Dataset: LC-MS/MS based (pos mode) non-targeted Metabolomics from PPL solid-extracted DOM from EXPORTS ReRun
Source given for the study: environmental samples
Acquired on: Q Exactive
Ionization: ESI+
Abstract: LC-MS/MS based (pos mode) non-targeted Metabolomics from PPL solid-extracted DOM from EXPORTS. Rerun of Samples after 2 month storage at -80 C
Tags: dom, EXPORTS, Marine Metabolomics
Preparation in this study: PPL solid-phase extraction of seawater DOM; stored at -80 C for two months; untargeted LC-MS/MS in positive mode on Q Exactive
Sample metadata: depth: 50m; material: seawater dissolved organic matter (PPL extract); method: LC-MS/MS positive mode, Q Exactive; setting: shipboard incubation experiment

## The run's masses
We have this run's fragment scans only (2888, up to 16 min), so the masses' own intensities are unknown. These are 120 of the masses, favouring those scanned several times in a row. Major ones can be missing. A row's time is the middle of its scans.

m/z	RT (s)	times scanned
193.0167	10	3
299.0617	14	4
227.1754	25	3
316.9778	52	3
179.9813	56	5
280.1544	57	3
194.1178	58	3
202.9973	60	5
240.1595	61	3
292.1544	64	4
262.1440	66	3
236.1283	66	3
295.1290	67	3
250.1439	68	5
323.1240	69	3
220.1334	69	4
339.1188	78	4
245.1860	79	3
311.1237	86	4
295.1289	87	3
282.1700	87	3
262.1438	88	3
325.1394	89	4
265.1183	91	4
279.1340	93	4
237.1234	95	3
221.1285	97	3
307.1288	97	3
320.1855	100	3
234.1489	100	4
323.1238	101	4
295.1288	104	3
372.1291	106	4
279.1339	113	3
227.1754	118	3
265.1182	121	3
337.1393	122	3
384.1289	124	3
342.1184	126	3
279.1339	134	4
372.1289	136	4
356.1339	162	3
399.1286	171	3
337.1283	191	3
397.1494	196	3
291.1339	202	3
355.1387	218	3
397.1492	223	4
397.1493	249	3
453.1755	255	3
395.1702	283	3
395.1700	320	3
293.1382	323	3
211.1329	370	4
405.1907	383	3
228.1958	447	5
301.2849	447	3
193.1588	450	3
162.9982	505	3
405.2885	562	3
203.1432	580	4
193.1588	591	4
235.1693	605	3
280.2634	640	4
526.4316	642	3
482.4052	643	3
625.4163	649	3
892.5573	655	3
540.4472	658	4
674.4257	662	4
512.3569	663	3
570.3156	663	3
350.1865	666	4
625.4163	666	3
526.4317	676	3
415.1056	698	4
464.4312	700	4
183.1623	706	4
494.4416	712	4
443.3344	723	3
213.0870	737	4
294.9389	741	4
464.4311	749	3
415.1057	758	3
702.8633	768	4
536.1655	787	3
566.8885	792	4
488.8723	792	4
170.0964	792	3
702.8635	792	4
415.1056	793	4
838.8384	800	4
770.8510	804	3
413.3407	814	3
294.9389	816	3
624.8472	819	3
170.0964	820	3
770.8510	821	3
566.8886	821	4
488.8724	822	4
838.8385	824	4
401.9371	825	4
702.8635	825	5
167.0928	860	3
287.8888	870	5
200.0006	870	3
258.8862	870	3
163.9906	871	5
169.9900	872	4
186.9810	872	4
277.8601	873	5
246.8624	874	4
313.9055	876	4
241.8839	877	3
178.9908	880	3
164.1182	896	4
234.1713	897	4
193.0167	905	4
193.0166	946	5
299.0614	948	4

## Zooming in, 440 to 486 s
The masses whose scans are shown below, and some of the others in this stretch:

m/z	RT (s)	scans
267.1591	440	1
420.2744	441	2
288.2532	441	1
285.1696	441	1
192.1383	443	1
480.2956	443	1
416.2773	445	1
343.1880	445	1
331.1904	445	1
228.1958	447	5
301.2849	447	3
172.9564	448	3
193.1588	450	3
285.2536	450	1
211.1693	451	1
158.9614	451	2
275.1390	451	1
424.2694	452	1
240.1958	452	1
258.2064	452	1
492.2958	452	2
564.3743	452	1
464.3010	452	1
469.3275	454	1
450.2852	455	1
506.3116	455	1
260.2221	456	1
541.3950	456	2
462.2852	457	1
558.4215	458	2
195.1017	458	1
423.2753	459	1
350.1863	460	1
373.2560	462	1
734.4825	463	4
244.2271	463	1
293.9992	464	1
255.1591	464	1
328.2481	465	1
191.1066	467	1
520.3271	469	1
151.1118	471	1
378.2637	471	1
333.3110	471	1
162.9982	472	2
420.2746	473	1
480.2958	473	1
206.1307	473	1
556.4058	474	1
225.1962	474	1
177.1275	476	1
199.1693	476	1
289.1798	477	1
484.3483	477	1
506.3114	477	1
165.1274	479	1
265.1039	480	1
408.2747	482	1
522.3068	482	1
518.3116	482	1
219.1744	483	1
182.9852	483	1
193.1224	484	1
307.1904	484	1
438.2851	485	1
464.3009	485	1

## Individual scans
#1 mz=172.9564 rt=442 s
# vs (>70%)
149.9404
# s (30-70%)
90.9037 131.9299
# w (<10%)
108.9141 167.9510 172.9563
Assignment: Likely inorganic or metal-containing ion.

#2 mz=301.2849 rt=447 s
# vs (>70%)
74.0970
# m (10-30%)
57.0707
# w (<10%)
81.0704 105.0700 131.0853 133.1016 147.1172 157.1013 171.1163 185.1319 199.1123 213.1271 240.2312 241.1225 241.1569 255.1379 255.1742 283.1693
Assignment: Tentative composition C17H37N2O2+. A better scan would help confirm this.
Peaks:
- 57.0707 = C4H9+
- 74.0970 = C4H12N+
- 81.0704 = C6H9+
- 105.0700 = C8H9+
- 131.0853 = C10H11+
- 133.1016 = C10H13+
- 147.1172 = C11H15+

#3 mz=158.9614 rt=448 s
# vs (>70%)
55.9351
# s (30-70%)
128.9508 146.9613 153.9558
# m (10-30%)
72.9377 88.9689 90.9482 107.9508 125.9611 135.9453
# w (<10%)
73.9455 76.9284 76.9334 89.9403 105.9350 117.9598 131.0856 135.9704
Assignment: Likely salt cluster ion.

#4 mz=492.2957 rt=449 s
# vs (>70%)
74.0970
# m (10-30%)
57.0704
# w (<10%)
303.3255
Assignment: Tentative formulas, best first: C27H42NO7+, score 0.56. Under C27H42NO7+: fragment formulas: 74.0970 C4H12N+, 57.0704 C4H9+.

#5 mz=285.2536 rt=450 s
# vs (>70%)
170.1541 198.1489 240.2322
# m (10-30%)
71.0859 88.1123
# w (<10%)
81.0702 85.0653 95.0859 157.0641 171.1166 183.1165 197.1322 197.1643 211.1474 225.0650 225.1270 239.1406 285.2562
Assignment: [M+H]+ of C16H32N2O2; a weak lead is N,N'-dipentylhexanediamide, CCCCCNC(=O)CCCCC(=O)NCCCCC or something close to it. Class: Fatty Acyls.
Candidates for C16H32N2O2 [M+H]+, with the chance of each:
- N,N'-dipentylhexanediamide, CCCCCNC(=O)CCCCC(=O)NCCCCC (0.41)
- not listed (0.59)
Peaks:
- 71.0859 = C5H11+
- 81.0702 = C6H9+
- 85.0653 = C5H9O+
- 88.1123 = C5H14N+ (C11H19NO2 lost)
- 95.0859 = C7H11+ (C9H22N2O2 lost)
- 170.1541 = C10H20NO+ (C6H13NO lost)
- 198.1489 = C11H20NO2+ (C5H13N lost)
- 240.2322 = C15H30NO+ (CH3NO lost)
- 285.2562 = C16H33N2O2+ (precursor)

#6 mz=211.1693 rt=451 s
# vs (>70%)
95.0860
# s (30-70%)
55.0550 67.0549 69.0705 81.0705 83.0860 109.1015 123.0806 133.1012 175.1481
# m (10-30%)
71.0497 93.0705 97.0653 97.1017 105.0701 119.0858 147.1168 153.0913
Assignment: Probably FA 13:1;O, C13H24O3, as [M+H-H2O]+.
Peaks:
- 55.0550 = C4H7+ (C9H16O2 lost)
- 67.0549 = C5H7+ (C8H16O2 lost)
- 69.0705 = C5H9+ (C8H14O2 lost)
- 71.0497 = C4H7O+ (C9H16O lost)
- 81.0705 = C6H9+ (C7H14O2 lost)
- 83.0860 = C6H11+ (C7H12O2 lost)
- 93.0705 = C7H9+ (C6H14O2 lost)
- 95.0860 = C7H11+ (C6H12O2 lost)
- 97.0653 = C6H9O+ (C7H14O lost)
- 97.1017 = C7H13+ (C6H10O2 lost)
- 105.0701 = C8H9+
- 109.1015 = C8H13+ (C5H10O2 lost)
- 123.0806 = C8H11O+ (C5H12O lost)
- 133.1012 = C10H13+
- 147.1168 = C11H15+
- 153.0913 = C9H13O2+ (C4H10 lost)
- 175.1481 = C13H19+ (2 H2O lost)

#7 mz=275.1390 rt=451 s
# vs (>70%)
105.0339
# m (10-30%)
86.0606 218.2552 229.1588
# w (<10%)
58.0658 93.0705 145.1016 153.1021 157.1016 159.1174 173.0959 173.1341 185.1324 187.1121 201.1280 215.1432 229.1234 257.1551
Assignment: Ion C15H19N2O3+, likely [M+H]+ of C15H18N2O3; structure open. This ion alone may not settle the call.
Peaks:
- 58.0658 = C3H8N+
- 86.0606 = C4H8NO+ (C11H11NO2 lost)
- 93.0705 = C7H9+ (C8H10N2O3 lost)
- 105.0339 = C7H5O+ (C8H14N2O2 lost)
- 145.1016 = C11H13+ (C4H6N2O3 lost)
- 153.1021 = C8H13N2O+ (C7H6O2 lost)
- 157.1016 = C12H13+ (C3H6N2O3 lost)
- 159.1174 = C12H15+ (C3H4N2O3 lost)
- 173.0959 = C12H13O+ (C3H6N2O2 lost)
- 185.1324 = C14H17+ (CH2N2O3 lost)
- 187.1121 = C13H15O+ (C2H4N2O2 lost)
- 201.1280 = C14H17O+ (CH2N2O2 lost)

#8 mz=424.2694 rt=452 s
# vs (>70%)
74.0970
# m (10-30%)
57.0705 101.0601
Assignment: Tentative composition C23H38NO6+.
Peaks:
- 57.0705 = C4H9+
- 74.0970 = C4H12N+
- 101.0601 = C5H9O2+

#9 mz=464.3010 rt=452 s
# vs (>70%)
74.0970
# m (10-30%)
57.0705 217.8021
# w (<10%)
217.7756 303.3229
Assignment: Fragments with one fitting formula: 74.0970 C4H12N+, 57.0705 C4H9+. Tentative formulas, best first: C26H42NO6+, score 0.45.

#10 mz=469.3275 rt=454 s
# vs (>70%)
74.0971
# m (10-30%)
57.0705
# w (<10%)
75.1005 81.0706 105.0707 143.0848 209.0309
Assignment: Tentative formulas, best first: C25H45N2O6+, score 0.66. Under C25H45N2O6+: assigned product ions: 105.0707 C8H9+, 81.0706 C6H9+, 74.0971 C4H12N+, 57.0705 C4H9+.

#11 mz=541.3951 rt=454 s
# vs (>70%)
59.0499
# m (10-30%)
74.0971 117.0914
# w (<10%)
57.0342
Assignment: Likely PPG (9), CC(O)COC(C)COC(C)COC(C)COC(C)COC(C)COC(C)COC(C)COC(C)CO (C27H56O10, [M+H]+).
Candidates for C27H56O10 [M+H]+, with the chance of each:
- PPG (9), CC(O)COC(C)COC(C)COC(C)COC(C)COC(C)COC(C)COC(C)COC(C)CO (0.72)
- not listed (0.28)
Peaks:
- 57.0342 = C3H5O+
- 59.0499 = C3H7O+
- 117.0914 = C6H13O2+

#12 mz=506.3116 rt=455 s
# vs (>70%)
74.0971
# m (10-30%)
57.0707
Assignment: Fragments with one fitting formula: 74.0971 C4H12N+. Tentative formulas, best first: C28H44NO7+, score 0.26.

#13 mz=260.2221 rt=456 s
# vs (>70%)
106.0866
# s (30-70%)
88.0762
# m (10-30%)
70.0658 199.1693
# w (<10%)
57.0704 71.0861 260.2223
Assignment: Likely N,N-bis(2-hydroxyethyl)decanamide, CCCCCCCCCC(=O)N(CCO)CCO (C14H29NO3, [M+H]+). Class: Fatty Acyls.
Candidates for C14H29NO3 [M+H]+, with the chance of each:
- N,N-bis(2-hydroxyethyl)decanamide, CCCCCCCCCC(=O)N(CCO)CCO (0.77)
- not listed (0.23)
Peaks:
- 70.0658 = C4H8N+ (C10H22O3 lost)
- 71.0861 = C5H11+ (C9H19NO3 lost)
- 88.0762 = C4H10NO+ (C10H20O2 lost)
- 106.0866 = C4H12NO2+ (C10H18O lost)
- 199.1693 = C12H23O2+ (C2H7NO lost)
- 260.2223 = C14H30NO3+ (precursor)

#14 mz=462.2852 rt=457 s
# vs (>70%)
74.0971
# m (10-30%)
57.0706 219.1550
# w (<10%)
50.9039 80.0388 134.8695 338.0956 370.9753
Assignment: Tentative composition C26H40NO6+. A better scan would help confirm this.
Peaks:
- 57.0706 = C4H9+
- 74.0971 = C4H12N+

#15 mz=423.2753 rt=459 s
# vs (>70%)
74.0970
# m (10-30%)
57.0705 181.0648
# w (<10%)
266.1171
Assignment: Tentative formulas, best first: C25H35N4O2+, score 0.83. If right, neutral C25H34N4O2, [M+H]+. Under C25H35N4O2+: fragments: 181.0648 C13H9O+, 74.0970 C4H12N+, 57.0705 C4H9+.

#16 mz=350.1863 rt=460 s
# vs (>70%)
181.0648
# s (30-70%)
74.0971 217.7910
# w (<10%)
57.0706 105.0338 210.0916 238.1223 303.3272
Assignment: Tentative composition C21H24N3O2+.
Peaks:
- 57.0706 = C4H9+
- 74.0971 = C4H12N+
- 105.0338 = C7H5O+
- 181.0648 = C13H9O+ (C8H15N3O lost)
- 210.0916 = C14H12NO+ (C7H12N2O lost)

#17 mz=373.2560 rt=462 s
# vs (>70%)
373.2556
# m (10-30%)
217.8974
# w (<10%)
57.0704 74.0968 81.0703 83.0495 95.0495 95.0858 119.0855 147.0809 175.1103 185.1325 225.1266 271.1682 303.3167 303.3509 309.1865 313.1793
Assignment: Fragments with one fitting formula: 119.0855 C9H11+, 95.0858 C7H11+, 95.0495 C6H7O+, 83.0495 C5H7O+, 81.0703 C6H9+, 74.0968 C4H12N+, 57.0704 C4H9+.

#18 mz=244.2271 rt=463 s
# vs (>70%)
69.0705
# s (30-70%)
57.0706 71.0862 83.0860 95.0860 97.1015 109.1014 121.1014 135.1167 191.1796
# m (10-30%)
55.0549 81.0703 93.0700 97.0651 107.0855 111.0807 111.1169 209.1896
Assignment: Ion formula C14H30NO2+; adduct and structure open.
Peaks:
- 55.0549 = C4H7+ (C10H23NO2 lost)
- 57.0706 = C4H9+ (C10H21NO2 lost)
- 69.0705 = C5H9+ (C9H21NO2 lost)
- 71.0862 = C5H11+ (C9H19NO2 lost)
- 81.0703 = C6H9+
- 83.0860 = C6H11+ (C8H19NO2 lost)
- 93.0700 = C7H9+
- 95.0860 = C7H11+
- 97.0651 = C6H9O+
- 97.1015 = C7H13+ (C7H17NO2 lost)
- 107.0855 = C8H11+
- 109.1014 = C8H13+
- 111.0807 = C7H11O+
- 111.1169 = C8H15+ (C6H15NO2 lost)
- 121.1014 = C9H13+
- 191.1796 = C14H23+ (2 H2O + NH3 lost)

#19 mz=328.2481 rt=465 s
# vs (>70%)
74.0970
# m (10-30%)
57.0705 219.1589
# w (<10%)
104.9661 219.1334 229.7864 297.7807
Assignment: Ion formula C18H34NO4+; adduct and structure open.
Peaks:
- 57.0705 = C4H9+
- 74.0970 = C4H12N+
- 219.1589 = C11H23O4+ (C7H11N lost)

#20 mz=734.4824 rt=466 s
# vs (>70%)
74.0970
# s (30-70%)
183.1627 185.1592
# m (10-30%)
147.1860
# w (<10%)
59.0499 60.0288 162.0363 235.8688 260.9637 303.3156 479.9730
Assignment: Fragments with one fitting formula: 74.0970 C4H12N+, 59.0499 C3H7O+.

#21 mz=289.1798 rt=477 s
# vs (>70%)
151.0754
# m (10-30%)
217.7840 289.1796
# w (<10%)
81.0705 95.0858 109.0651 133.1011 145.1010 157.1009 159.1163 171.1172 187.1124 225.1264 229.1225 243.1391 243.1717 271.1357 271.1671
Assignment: Ion formula C18H25O3+; adduct and structure open.
Peaks:
- 109.0651 = C7H9O+ (C11H16O2 lost)
- 133.1011 = C10H13+ (C8H12O3 lost)
- 145.1010 = C11H13+ (C7H12O3 lost)
- 151.0754 = C9H11O2+ (C9H14O lost)
- 157.1009 = C12H13+ (C6H12O3 lost)
- 171.1172 = C13H15+ (C5H10O3 lost)
- 187.1124 = C13H15O+ (C5H10O2 lost)
- 243.1391 = C16H19O2+ (C2H6O lost)
- 289.1796 = C18H25O3+ (precursor)

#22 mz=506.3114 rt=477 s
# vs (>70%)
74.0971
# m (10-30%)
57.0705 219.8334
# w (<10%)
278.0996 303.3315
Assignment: Tentative composition C28H44NO7+. A better scan would help confirm this.
Peaks:
- 57.0705 = C4H9+
- 74.0971 = C4H12N+

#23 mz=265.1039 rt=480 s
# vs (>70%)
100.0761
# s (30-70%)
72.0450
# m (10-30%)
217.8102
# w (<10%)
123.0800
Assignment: Fragments with one fitting formula: 100.0761 C5H10NO+, 72.0450 C3H6NO+. Tentative formulas, best first: C10H21N2O2S2+, score 0.17.

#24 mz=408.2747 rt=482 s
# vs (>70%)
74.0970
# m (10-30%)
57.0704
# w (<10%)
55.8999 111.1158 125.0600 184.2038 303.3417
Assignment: Tentative composition C23H38NO5+. A better scan would help confirm this.
Peaks:
- 57.0704 = C4H9+
- 74.0970 = C4H12N+
- 125.0600 = C7H9O2+

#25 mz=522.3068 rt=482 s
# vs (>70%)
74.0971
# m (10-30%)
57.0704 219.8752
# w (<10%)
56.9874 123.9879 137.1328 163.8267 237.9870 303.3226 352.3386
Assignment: Tentative composition C28H44NO8+.
Peaks:
- 57.0704 = C4H9+
- 74.0971 = C4H12N+
- 137.1328 = C10H17+

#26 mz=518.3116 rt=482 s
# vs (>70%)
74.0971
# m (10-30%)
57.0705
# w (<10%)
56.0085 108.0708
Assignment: Tentative composition C29H44NO7+.
Candidates, with the chance of each:
- CC(C)CNC(=O)CCC(=O)OCC(=O)C1(O)CCC2C3CCC4=CC(=O)CCC4(C)C3C(O)CC21C as [M+H]+ (0.15)
- CC1C(=O)OC(=O)C1C1C2CCC(C2)C1C(CC1C(C)C2CC1C1COC(=O)C21)C(=O)OC(C)(C)C as [M+NH4]+ (0.03)
- not listed (0.82)
Peaks:
- 57.0705 = C4H9+
- 74.0971 = C4H12N+

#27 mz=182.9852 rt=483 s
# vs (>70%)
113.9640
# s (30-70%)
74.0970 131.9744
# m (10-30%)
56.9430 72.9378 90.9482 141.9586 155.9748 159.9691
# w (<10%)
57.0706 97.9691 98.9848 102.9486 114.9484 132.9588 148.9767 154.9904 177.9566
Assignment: Likely inorganic or metal-containing ion.

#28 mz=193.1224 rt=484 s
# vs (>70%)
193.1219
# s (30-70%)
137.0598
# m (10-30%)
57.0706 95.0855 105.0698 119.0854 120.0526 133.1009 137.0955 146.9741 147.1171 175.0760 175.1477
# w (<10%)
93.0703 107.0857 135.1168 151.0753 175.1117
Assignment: Ion C12H17O2+, likely [M+H]+ of C12H16O2; structure open.
Peaks:
- 57.0706 = C4H9+ (C8H8O2 lost)
- 93.0703 = C7H9+ (C5H8O2 lost)
- 95.0855 = C7H11+ (C5H6O2 lost)
- 105.0698 = C8H9+ (C4H8O2 lost)
- 107.0857 = C8H11+ (C4H6O2 lost)
- 119.0854 = C9H11+ (C3H6O2 lost)
- 133.1009 = C10H13+ (C2H4O2 lost)
- 135.1168 = C10H15+ (C2H2O2 lost)
- 137.0598 = C8H9O2+ (C4H8 lost)
- 147.1171 = C11H15+ (CH2O2 lost)
- 151.0753 = C9H11O2+ (C3H6 lost)
- 175.1117 = C12H15O+ (H2O lost)
- 193.1219 = C12H17O2+ (precursor)

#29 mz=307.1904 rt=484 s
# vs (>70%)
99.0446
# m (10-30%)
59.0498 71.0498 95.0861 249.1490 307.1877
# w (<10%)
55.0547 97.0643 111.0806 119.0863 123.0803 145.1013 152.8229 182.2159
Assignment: Ion formula C18H27O4+; adduct and structure open.
Peaks:
- 55.0547 = C4H7+
- 59.0498 = C3H7O+
- 71.0498 = C4H7O+
- 95.0861 = C7H11+
- 97.0643 = C6H9O+
- 99.0446 = C5H7O2+
- 111.0806 = C7H11O+ (C11H16O3 lost)
- 119.0863 = C9H11+ (C9H16O4 lost)
- 123.0803 = C8H11O+ (C10H16O3 lost)
- 145.1013 = C11H13+ (C7H14O4 lost)
- 249.1490 = C15H21O3+ (C3H6O lost)
- 307.1877 = C18H27O4+ (precursor)

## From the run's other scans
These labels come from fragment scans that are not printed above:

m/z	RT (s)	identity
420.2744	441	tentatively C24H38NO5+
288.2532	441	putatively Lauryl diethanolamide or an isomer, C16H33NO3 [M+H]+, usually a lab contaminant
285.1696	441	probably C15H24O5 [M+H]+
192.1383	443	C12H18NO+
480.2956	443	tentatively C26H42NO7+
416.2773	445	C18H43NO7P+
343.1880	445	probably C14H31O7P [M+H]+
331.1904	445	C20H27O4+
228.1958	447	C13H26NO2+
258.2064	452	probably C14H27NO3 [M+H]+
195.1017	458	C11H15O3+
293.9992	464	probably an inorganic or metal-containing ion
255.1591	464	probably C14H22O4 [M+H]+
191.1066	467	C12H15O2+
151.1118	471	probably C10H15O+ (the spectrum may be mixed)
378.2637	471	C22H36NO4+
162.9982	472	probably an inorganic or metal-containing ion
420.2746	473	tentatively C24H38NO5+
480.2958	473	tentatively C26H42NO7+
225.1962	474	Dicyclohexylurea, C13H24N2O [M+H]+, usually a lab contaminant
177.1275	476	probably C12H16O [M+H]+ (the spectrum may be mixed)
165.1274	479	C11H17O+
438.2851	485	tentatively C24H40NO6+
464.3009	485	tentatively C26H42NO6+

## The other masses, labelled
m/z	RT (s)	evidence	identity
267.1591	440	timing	probably [M+H-H2O]+ of the molecule that gives 285.1696 (C15H24O5)
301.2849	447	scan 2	tentatively C17H37N2O2+
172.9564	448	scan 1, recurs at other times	probably an inorganic or metal-containing ion (perhaps background, or a peak's tail)
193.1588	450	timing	probably [M+H-2H2O]+ of the molecule that gives 211.1693 (likely FA 13:1;O)
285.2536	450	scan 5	tentatively N,N'-dipentylhexanediamide or an isomer, C16H32N2O2 [M+H]+, usually a lab contaminant
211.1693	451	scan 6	likely FA 13:1;O, C13H24O3 [M+H-H2O]+
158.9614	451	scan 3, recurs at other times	probably a salt cluster ion (perhaps background, or a peak's tail)
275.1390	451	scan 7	probably C15H18N2O3 [M+H]+
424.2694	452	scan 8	tentatively C23H38NO6+
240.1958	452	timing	probably [M+H-H2O]+ of the molecule that gives 258.2064 (C14H27NO3)
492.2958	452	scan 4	unassigned
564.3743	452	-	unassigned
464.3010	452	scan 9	unassigned
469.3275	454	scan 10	unassigned
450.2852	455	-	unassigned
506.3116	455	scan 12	unassigned
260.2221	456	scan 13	likely N,N-bis(2-hydroxyethyl)decanamide, C14H29NO3 [M+H]+, usually a lab contaminant
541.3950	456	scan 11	likely PPG (9), C27H56O10 [M+H]+, usually a lab contaminant
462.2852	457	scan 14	tentatively C26H40NO6+
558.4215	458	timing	probably [M+NH4]+ of the molecule that gives 541.3950 (likely PPG (9)), usually a lab contaminant
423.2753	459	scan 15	unassigned
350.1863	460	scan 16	tentatively C21H24N3O2+
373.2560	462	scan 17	unassigned
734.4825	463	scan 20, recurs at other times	unassigned (perhaps background, or a peak's tail)
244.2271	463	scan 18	C14H30NO2+
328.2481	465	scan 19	C18H34NO4+
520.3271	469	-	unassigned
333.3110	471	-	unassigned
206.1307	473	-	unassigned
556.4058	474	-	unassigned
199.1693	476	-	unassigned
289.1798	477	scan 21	C18H25O3+
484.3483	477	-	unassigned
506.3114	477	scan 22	tentatively C28H44NO7+
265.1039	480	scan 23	unassigned
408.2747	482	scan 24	tentatively C23H38NO5+
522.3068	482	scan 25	tentatively C28H44NO8+
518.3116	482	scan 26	tentatively C29H44NO7+
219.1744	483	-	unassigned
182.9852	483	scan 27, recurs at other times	probably an inorganic or metal-containing ion (perhaps background, or a peak's tail)
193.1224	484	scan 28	probably C12H16O2 [M+H]+
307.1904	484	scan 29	C18H27O4+

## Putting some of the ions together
- At 441 s, 2 masses probably come from one molecule, C15H24O5: 285.1696 [M+H]+ and 267.1591 [M+H-H2O]+.
- At 451 s, 2 masses probably come from one molecule, likely FA 13:1;O (C13H24O3): 211.1693 [M+H-H2O]+ and 193.1588 [M+H-2H2O]+.
- At 452 s, 2 masses probably come from one molecule, C14H27NO3: 258.2064 [M+H]+ and 240.1958 [M+H-H2O]+.
- At 456 s, 2 masses probably come from one molecule, likely PPG (9) (C27H56O10), usually a lab contaminant: 541.3950 [M+H]+ and 558.4215 [M+NH4]+.